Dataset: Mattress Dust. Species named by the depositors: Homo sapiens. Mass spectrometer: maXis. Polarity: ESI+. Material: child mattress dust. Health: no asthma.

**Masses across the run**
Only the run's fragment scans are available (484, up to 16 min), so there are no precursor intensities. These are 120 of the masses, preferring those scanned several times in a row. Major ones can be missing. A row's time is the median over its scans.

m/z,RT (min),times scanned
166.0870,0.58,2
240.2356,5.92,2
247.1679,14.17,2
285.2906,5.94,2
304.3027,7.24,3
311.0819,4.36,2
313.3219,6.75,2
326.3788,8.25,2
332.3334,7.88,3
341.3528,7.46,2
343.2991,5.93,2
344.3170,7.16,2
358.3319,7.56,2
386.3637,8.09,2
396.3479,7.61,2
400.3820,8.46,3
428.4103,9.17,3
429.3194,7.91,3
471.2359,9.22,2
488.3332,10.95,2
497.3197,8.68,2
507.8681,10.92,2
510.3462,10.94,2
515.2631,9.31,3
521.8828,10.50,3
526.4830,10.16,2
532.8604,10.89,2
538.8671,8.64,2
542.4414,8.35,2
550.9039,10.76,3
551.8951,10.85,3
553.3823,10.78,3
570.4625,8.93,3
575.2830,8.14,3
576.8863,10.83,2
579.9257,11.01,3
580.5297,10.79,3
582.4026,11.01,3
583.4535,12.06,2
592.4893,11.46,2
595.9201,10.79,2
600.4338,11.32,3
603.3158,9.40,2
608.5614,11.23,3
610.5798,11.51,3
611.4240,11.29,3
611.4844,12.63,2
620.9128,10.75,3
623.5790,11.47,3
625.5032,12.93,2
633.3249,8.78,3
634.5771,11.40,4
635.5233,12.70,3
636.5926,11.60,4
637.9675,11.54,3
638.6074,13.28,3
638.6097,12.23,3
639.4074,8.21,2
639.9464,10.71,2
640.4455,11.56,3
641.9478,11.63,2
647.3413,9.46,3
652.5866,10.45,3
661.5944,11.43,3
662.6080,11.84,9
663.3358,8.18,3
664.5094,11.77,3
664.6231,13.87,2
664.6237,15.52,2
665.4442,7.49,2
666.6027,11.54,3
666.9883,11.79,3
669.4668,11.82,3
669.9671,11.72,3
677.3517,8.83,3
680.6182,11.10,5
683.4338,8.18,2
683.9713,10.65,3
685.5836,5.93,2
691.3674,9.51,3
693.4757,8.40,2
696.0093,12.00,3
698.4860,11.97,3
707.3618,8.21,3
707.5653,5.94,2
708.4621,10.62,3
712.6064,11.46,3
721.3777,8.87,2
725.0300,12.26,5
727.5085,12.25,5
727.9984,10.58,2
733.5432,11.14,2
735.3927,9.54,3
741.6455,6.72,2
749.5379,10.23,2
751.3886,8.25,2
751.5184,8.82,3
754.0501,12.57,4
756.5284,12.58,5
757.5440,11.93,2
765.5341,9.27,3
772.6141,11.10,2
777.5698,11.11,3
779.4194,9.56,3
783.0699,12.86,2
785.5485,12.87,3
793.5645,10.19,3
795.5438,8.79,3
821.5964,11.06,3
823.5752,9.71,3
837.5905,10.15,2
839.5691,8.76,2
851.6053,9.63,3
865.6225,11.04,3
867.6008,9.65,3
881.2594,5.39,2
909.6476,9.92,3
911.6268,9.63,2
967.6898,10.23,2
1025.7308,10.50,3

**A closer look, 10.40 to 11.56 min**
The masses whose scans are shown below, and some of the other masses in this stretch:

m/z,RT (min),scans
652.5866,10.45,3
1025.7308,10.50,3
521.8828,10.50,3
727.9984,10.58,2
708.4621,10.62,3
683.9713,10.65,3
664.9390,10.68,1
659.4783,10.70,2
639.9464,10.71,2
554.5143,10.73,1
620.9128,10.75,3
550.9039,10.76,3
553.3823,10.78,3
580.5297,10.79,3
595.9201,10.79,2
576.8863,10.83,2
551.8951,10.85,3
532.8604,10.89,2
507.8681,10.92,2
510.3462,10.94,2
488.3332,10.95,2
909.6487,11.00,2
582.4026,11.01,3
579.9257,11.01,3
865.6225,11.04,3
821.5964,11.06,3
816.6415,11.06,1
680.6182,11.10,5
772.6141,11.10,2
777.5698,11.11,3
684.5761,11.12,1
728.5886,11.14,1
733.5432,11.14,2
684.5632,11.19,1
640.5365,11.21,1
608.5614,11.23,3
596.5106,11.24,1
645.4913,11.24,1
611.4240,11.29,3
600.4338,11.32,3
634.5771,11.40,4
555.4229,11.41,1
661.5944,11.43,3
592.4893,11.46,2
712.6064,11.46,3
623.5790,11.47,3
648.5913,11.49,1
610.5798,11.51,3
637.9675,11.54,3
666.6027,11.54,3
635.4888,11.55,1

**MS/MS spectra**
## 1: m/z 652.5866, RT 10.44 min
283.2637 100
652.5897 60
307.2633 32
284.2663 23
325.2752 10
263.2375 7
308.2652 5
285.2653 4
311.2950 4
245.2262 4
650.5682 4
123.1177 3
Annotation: C40H78NO5+; most likely C40H74O5 as [M+NH4]+. No structure assigned.
Fragment ions: 652.5897: precursor | 325.2752: C20H37O3+ | 307.2633: C20H35O2+ | 283.2637: C18H35O2+ | 263.2375: C18H31O+
Candidates for C40H74O5 [M+NH4]+, with the chance of each: CCCCCC=CCC=CCCCCCCCC(=O)OCCOCCOC(=O)CCCCCCCCCCCCCCCCC (in silico) (0.16) | none of these (0.84)

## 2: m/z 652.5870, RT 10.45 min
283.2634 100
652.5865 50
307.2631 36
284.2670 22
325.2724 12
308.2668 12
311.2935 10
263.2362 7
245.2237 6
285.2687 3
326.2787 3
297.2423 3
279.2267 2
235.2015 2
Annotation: C40H78NO5+; most likely C40H74O5 as [M+NH4]+. No structure assigned.
Fragment ions: 652.5865: precursor | 325.2724: C20H37O3+ | 311.2935: C20H39O2+ | 307.2631: C20H35O2+ | 283.2634: C18H35O2+ | 263.2362: C18H31O+ | 245.2237: C18H29+
Candidates for C40H74O5 [M+NH4]+, with the chance of each: CCCCCC=CCC=CCCCCCCCC(=O)OCCOCCOC(=O)CCCCCCCCCCCCCCCCC (in silico) (0.16) | none of these (0.84)

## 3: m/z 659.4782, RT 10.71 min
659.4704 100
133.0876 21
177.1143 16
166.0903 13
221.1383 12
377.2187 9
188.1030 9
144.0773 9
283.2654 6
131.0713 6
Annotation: C34H68NaO10+; most likely C34H68O10 as [M+Na]+. No structure assigned. Another ion of the same compound would help confirm this.
Fragment ions: 659.4704: precursor | 283.2654: C18H35O2+ | 131.0713: C6H11O3+

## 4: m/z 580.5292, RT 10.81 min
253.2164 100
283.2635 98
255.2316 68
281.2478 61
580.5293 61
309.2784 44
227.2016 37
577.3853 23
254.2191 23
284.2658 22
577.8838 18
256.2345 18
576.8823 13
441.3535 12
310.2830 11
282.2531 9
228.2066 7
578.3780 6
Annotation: Candidate ion formulas, none certain: C36H70NO4+, score 0.64. Under C36H70NO4+: fragment formulas: 309.2784 C20H37O2+, 283.2635 C18H35O2+, 281.2478 C18H33O2+, 255.2316 C16H31O2+, 253.2164 C16H29O2+, 227.2016 C14H27O2+.

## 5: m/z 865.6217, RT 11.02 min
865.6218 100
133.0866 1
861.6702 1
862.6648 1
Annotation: Tentative composition C44H90NaO14+. Another ion of the same compound would help confirm this.

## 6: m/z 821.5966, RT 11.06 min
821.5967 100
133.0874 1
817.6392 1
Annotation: Tentatively CCCCCCCCCCCCCCCCCCOCCOCCOCCOCCOCCOCCOCCOCCOCCOCCOCCOCCO or a related isomer (C42H86O13, [M+Na]+). Another ion of the same compound would help confirm this.
Fragment ions: 821.5967: precursor | 133.0874: C6H13O3+

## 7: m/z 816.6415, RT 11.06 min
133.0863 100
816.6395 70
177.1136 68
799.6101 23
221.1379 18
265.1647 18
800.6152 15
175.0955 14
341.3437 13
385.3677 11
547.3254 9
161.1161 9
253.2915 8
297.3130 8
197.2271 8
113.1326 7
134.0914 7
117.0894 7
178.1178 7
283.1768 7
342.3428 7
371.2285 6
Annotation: Elutes with scan 6, and the two masses fit one molecule, C42H86O13, as [M+Na]+ there and [M+NH4]+ here. Tentatively CCCCCCCCCCCCCCCCCCOCCOCCOCCOCCOCCOCCOCCOCCOCCOCCOCCOCCO or a related isomer (C42H86O13, [M+NH4]+).
Fragment ions: 816.6395: precursor | 800.6152: C41H86NO13+ loss of CH4 | 799.6101: C42H87O13+ loss of NH3 | 385.3677: C24H49O3+ | 371.2285: C16H35O9+ | 341.3437: C22H45O2+ | 297.3130: C20H41O+ | 283.1768: C12H27O7+ | 265.1647: C12H25O6+ | 253.2915: C18H37+ | 221.1379: C10H21O5+ | 197.2271: C14H29+ | 177.1136: C8H17O4+ | 175.0955: C8H15O4+ | 161.1161: C8H17O3+ | 133.0863: C6H13O3+ | 117.0894: C6H13O2+ | 113.1326: C8H17+
Candidates for C42H86O13 [M+NH4]+, with the chance of each: CCCCCCCCCCCCCCCCCCOCCOCCOCCOCCOCCOCCOCCOCCOCCOCCOCCOCCO (0.40) | CC(CCC(COCCOCCOCCOCCOCCOCCOCCOCCOCCOCCOCCOCCO)C(C)CC(C)(C)C)CC(C)(C)C (0.03) | none of these (0.57)

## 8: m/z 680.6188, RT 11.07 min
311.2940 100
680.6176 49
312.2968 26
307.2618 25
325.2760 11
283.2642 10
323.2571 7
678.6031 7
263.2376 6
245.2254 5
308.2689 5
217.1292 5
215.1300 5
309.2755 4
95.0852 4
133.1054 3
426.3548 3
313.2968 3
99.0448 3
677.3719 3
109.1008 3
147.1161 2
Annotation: Candidate ion formulas, none certain: C42H82NO5+, score 0.66. Under C42H82NO5+: assigned ions: 323.2571 C20H35O3+, 311.2940 C20H39O2+, 309.2755 C20H37O2+, 307.2618 C20H35O2+, 283.2642 C18H35O2+, 263.2376 C18H31O+, 245.2254 C18H29+.

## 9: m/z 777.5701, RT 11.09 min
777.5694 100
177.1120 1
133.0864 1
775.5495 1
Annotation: C40H82NaO12+; most likely C40H82O12 as [M+Na]+. No structure assigned. Another ion of the same compound would help confirm this.
Fragment ions: 777.5694: precursor | 177.1120: C8H17O4+ | 133.0864: C6H13O3+

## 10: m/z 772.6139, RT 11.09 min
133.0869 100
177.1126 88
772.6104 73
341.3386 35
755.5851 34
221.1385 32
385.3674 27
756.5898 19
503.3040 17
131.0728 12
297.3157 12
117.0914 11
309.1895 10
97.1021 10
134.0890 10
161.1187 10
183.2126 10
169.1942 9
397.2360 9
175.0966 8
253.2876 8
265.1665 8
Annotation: Elutes with scan 9, and together they fit one molecule, C40H82O12, as [M+Na]+ there and [M+NH4]+ here. So this ion is probably C40H86NO12+.
Fragment ions: 772.6104: precursor | 756.5898: C39H82NO12+ loss of CH4 | 755.5851: C40H83O12+ loss of NH3 | 503.3040: C22H47O12+ | 385.3674: C24H49O3+ | 341.3386: C22H45O2+ | 309.1895: C14H29O7+ | 297.3157: C20H41O+ | 265.1665: C12H25O6+ | 253.2876: C18H37+ | 221.1385: C10H21O5+ | 183.2126: C13H27+ | 177.1126: C8H17O4+ | 175.0966: C8H15O4+ | 169.1942: C12H25+ | 161.1187: C8H17O3+ | 133.0869: C6H13O3+ | 117.0914: C6H13O2+ | 97.1021: C7H13+
Candidates for C40H82O12 [M+NH4]+, with the chance of each: CCCCCCCCCCCCCCCCCCOCCOCCOCCOCCOCCOCCOCCOCCOCCOCCOCCO (0.45) | none of these (0.55)

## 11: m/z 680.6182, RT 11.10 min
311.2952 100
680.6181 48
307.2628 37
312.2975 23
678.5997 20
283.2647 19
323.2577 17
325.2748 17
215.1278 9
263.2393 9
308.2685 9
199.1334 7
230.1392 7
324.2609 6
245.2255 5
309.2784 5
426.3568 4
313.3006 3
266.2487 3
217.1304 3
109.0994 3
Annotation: Candidate ion formulas, none certain: C42H82NO5+, score 0.77. Under C42H82NO5+: assigned ions: 325.2748 C20H37O3+, 323.2577 C20H35O3+, 311.2952 C20H39O2+, 309.2784 C20H37O2+, 307.2628 C20H35O2+, 283.2647 C18H35O2+, 263.2393 C18H31O+, 245.2255 C18H29+, 230.1392 C11H20NO4+, 215.1278 C11H19O4+, 199.1334 C11H19O3+.

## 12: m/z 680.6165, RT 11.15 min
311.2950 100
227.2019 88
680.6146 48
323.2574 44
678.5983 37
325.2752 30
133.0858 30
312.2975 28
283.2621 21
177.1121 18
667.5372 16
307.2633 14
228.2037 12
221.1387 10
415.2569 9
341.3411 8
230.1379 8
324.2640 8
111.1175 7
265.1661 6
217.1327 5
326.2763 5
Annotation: Tentative composition C42H82NO5+.
Fragment ions: 680.6146: precursor | 341.3411: C22H45O2+ | 325.2752: C20H37O3+ | 323.2574: C20H35O3+ | 311.2950: C20H39O2+ | 307.2633: C20H35O2+ | 283.2621: C18H35O2+ | 230.1379: C11H20NO4+ | 227.2019: C14H27O2+ | 111.1175: C8H15+

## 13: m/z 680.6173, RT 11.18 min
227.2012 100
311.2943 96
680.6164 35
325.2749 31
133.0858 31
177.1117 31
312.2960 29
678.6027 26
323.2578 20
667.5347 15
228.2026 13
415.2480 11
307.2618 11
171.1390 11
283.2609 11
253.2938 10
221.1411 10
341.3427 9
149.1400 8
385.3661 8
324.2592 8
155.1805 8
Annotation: Tentative composition C42H82NO5+.
Fragment ions: 680.6164: precursor | 385.3661: C24H49O3+ | 341.3427: C22H45O2+ | 325.2749: C20H37O3+ | 323.2578: C20H35O3+ | 311.2943: C20H39O2+ | 307.2618: C20H35O2+ | 283.2609: C18H35O2+ | 227.2012: C14H27O2+ | 171.1390: C10H19O2+ | 155.1805: C11H23+

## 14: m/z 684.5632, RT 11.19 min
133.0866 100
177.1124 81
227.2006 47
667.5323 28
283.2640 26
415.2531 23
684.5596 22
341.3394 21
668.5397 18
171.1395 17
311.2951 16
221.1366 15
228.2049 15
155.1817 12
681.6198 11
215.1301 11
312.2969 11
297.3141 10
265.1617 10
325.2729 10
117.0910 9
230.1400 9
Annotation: C36H78NO10+; most likely C36H74O10 as [M+NH4]+. No structure assigned. Likely class: Organooxygen compounds.
Fragment ions: 684.5596: precursor | 667.5323: C36H75O10+ loss of NH3 | 415.2531: C18H39O10+ | 341.3394: C22H45O2+ | 325.2729: C20H37O3+ | 311.2951: C20H39O2+ | 297.3141: C20H41O+ | 283.2640: C18H35O2+ | 265.1617: C12H25O6+ | 230.1400: C11H20NO4+ | 227.2006: C14H27O2+ | 171.1395: C10H19O2+ | 117.0910: C6H13O2+
Candidates for C36H74O10 [M+NH4]+, with the chance of each: CCCCCCCCCCCCCCCCCCOCCOCCOCCOCCOCCOCCOCCOCCOCCO (0.50) | none of these (0.50)

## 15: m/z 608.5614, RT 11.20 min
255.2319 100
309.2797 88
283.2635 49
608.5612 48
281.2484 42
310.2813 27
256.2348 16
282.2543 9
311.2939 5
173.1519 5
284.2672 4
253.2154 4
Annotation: Tentative composition C38H74NO4+.
Fragment ions: 608.5612: precursor | 311.2939: C20H39O2+ | 309.2797: C20H37O2+ | 283.2635: C18H35O2+ | 281.2484: C18H33O2+ | 255.2319: C16H31O2+ | 253.2154: C16H29O2+ | 173.1519: C10H21O2+
Candidates for C38H74NO4 [M]+, with the chance of each: CCCCCCCCC=CCCCCCCCC(=O)OCC[N+](C)(C)CCOC(=O)CCCCCCCCCCCCC (in silico) (0.20) | none of these (0.80)

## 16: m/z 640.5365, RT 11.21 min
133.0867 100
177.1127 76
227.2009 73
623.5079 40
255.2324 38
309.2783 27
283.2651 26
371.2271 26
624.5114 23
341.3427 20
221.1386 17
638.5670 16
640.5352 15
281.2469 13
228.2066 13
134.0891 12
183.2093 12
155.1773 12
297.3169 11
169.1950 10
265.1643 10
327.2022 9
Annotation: Tentative composition C34H74NO9+.
Fragment ions: 640.5352: precursor | 624.5114: C33H70NO9+ loss of CH4 | 623.5079: C34H71O9+ loss of NH3 | 371.2271: C16H35O9+ | 341.3427: C22H45O2+ | 327.2022: C14H31O8+ | 309.2783: C20H37O2+ | 297.3169: C20H41O+ | 283.2651: C18H35O2+ | 281.2469: C18H33O2+ | 265.1643: C12H25O6+ | 255.2324: C16H31O2+ | 227.2009: C14H27O2+ | 183.2093: C13H27+ | 169.1950: C12H25+

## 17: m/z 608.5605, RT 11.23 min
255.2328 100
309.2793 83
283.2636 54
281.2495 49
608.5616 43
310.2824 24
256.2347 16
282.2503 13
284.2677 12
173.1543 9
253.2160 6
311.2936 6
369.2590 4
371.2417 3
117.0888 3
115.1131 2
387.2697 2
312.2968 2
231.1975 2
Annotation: Tentative composition C38H74NO4+.
Fragment ions: 608.5616: precursor | 311.2936: C20H39O2+ | 309.2793: C20H37O2+ | 283.2636: C18H35O2+ | 281.2495: C18H33O2+ | 255.2328: C16H31O2+ | 253.2160: C16H29O2+ | 173.1543: C10H21O2+
Candidates for C38H74NO4 [M]+, with the chance of each: CCCCCCCCC=CCCCCCCCC(=O)OCC[N+](C)(C)CCOC(=O)CCCCCCCCCCCCC (in silico) (0.20) | none of these (0.80)

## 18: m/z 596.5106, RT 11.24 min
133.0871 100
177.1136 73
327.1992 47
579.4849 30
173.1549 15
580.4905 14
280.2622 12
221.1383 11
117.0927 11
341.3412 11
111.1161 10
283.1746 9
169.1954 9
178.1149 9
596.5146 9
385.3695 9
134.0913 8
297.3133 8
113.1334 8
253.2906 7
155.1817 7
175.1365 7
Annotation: Tentatively CCCCCCCCCCCCCCCCCCOCCOCCOCCOCCOCCOCCOCCO or a related isomer (C32H66O8, [M+NH4]+).
Fragment ions: 596.5146: precursor | 579.4849: C32H67O8+ loss of NH3 | 327.1992: C14H31O8+ | 297.3133: C20H41O+ | 283.1746: C12H27O7+ | 280.2622: C18H34NO+ | 253.2906: C18H37+ | 173.1549: C10H21O2+ | 169.1954: C12H25+ | 117.0927: C6H13O2+ | 113.1334: C8H17+ | 111.1161: C8H15+

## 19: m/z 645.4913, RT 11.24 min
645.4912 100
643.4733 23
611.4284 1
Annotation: Tentative composition C34H70NaO9+. Another ion of the same compound would help confirm this.

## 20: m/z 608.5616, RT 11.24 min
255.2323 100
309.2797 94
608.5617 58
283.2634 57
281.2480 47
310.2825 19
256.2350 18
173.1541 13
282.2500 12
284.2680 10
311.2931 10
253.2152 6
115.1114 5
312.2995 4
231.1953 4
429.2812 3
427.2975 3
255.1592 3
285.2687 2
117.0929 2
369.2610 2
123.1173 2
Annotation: Tentative composition C38H74NO4+.
Fragment ions: 608.5617: precursor | 311.2931: C20H39O2+ | 309.2797: C20H37O2+ | 283.2634: C18H35O2+ | 281.2480: C18H33O2+ | 255.2323: C16H31O2+ | 253.2152: C16H29O2+ | 173.1541: C10H21O2+ | 115.1114: C7H15O+
Candidates for C38H74NO4 [M]+, with the chance of each: CCCCCCCCC=CCCCCCCCC(=O)OCC[N+](C)(C)CCOC(=O)CCCCCCCCCCCCC (in silico) (0.20) | none of these (0.80)

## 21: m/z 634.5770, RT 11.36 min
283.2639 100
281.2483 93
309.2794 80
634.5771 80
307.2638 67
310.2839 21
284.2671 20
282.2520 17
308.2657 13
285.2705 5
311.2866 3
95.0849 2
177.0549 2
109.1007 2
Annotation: Tentative composition C40H76NO4+.
Fragment ions: 634.5771: precursor | 309.2794: C20H37O2+ | 307.2638: C20H35O2+ | 283.2639: C18H35O2+ | 281.2483: C18H33O2+

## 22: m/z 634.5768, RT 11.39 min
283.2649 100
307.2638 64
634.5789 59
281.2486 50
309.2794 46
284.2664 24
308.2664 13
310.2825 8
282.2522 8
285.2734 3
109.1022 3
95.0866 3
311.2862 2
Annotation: C40H76NO4+; most likely C40H76NO4 as [M]+. No structure assigned.
Fragment ions: 634.5789: precursor | 309.2794: C20H37O2+ | 307.2638: C20H35O2+ | 283.2649: C18H35O2+ | 281.2486: C18H33O2+
Candidates for C40H76NO4 [M]+, with the chance of each: CCCCCC=CCC=CCCCCCCCC(=O)OCC[N+](C)(C)CCOC(=O)CCCCCCCCCCCCCCC (in silico) (0.20) | none of these (0.80)

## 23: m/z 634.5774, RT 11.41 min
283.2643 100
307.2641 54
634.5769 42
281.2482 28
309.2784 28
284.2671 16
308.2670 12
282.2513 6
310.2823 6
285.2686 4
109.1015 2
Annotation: C40H76NO4+; most likely C40H76NO4 as [M]+. No structure assigned.
Fragment ions: 634.5769: precursor | 309.2784: C20H37O2+ | 307.2641: C20H35O2+ | 283.2643: C18H35O2+ | 281.2482: C18H33O2+
Candidates for C40H76NO4 [M]+, with the chance of each: CCCCCC=CCC=CCCCCCCCC(=O)OCC[N+](C)(C)CCOC(=O)CCCCCCCCCCCCCCC (in silico) (0.20) | none of these (0.80)

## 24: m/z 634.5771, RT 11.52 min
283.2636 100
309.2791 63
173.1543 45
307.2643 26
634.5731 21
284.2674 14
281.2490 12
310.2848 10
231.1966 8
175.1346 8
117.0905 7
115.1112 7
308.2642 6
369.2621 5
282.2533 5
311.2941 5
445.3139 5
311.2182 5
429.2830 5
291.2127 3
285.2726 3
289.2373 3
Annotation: Tentative composition C40H76NO4+.
Fragment ions: 634.5731: precursor | 311.2941: C20H39O2+ | 311.2182: C18H31O4+ | 309.2791: C20H37O2+ | 307.2643: C20H35O2+ | 283.2636: C18H35O2+ | 281.2490: C18H33O2+ | 231.1966: C13H27O3+ | 175.1346: C9H19O3+ | 173.1543: C10H21O2+ | 117.0905: C6H13O2+ | 115.1112: C7H15O+

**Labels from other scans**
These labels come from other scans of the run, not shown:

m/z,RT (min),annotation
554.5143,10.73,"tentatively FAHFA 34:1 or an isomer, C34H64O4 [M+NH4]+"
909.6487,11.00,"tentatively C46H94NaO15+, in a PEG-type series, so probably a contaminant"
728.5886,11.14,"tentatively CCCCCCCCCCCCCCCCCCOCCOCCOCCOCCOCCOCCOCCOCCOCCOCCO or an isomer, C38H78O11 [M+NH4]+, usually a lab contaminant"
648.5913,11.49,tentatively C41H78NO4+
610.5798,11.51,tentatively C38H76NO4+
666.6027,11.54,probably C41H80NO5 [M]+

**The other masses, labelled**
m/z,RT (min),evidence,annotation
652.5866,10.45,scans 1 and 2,probably C40H74O5 [M+NH4]+
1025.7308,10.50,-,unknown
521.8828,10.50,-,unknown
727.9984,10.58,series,"probably a PEG-type polymer or detergent, one of a series with steps of C2H4O"
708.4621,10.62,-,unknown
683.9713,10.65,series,"probably a PEG-type polymer or detergent, one of a series with steps of C2H4O"
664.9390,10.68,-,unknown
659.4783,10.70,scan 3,probably C34H68O10 [M+Na]+
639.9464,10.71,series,"probably a PEG-type polymer or detergent, one of a series with steps of C2H4O"
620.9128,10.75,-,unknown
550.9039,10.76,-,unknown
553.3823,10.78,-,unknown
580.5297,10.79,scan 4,unknown
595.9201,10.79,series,"probably a PEG-type polymer or detergent, one of a series with steps of C2H4O"
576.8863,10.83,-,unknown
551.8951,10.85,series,"probably a PEG-type polymer or detergent, one of a series with steps of C2H4O"
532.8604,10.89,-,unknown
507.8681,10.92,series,"probably a PEG-type polymer or detergent, one of a series with steps of C2H4O"
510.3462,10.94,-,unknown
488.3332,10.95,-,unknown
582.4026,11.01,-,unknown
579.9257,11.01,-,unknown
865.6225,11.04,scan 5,"tentatively C44H90NaO14+, in a PEG-type series, so probably a contaminant"
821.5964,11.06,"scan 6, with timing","probably [M+Na]+ of the molecule that gives 816.6415 (C42H86O13), usually a lab contaminant"
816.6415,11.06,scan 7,"tentatively CCCCCCCCCCCCCCCCCCOCCOCCOCCOCCOCCOCCOCCOCCOCCOCCOCCOCCO or an isomer, C42H86O13 [M+NH4]+, usually a lab contaminant"
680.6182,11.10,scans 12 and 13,tentatively C42H82NO5+
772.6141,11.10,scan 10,probably C40H82O12 [M+NH4]+
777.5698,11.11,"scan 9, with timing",probably [M+Na]+ of the molecule that gives 772.6141 (C40H82O12)
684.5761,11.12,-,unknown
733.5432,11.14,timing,"probably [M+Na]+ of the molecule that gives 728.5886 (C38H78O11), usually a lab contaminant"
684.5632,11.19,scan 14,probably C36H74O10 [M+NH4]+
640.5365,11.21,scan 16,tentatively C34H74NO9+
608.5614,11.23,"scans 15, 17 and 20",tentatively C38H74NO4+
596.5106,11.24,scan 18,"tentatively CCCCCCCCCCCCCCCCCCOCCOCCOCCOCCOCCOCCOCCO or an isomer, C32H66O8 [M+NH4]+, usually a lab contaminant"
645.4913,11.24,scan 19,"tentatively C34H70NaO9+, in a PEG-type series, so probably a contaminant"
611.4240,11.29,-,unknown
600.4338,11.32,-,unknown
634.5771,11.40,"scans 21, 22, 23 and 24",probably C40H76NO4 [M]+
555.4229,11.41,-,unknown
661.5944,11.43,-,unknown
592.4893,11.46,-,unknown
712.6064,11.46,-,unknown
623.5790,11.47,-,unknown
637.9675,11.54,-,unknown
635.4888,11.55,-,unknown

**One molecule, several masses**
- At 11.06 min, 2 masses probably come from one molecule, tentatively CCCCCCCCCCCCCCCCCCOCCOCCOCCOCCOCCOCCOCCOCCOCCOCCOCCOCCO or an isomer (C42H86O13), usually a lab contaminant: 816.6415 [M+NH4]+ and 821.5964 [M+Na]+.
- At 11.10 min, 2 masses probably come from one molecule, C40H82O12: 772.6141 [M+NH4]+ and 777.5698 [M+Na]+.
- At 11.14 min, 2 masses probably come from one molecule, tentatively CCCCCCCCCCCCCCCCCCOCCOCCOCCOCCOCCOCCOCCOCCOCCOCCO or an isomer (C38H78O11), usually a lab contaminant: 728.5886 [M+NH4]+ and 733.5432 [M+Na]+.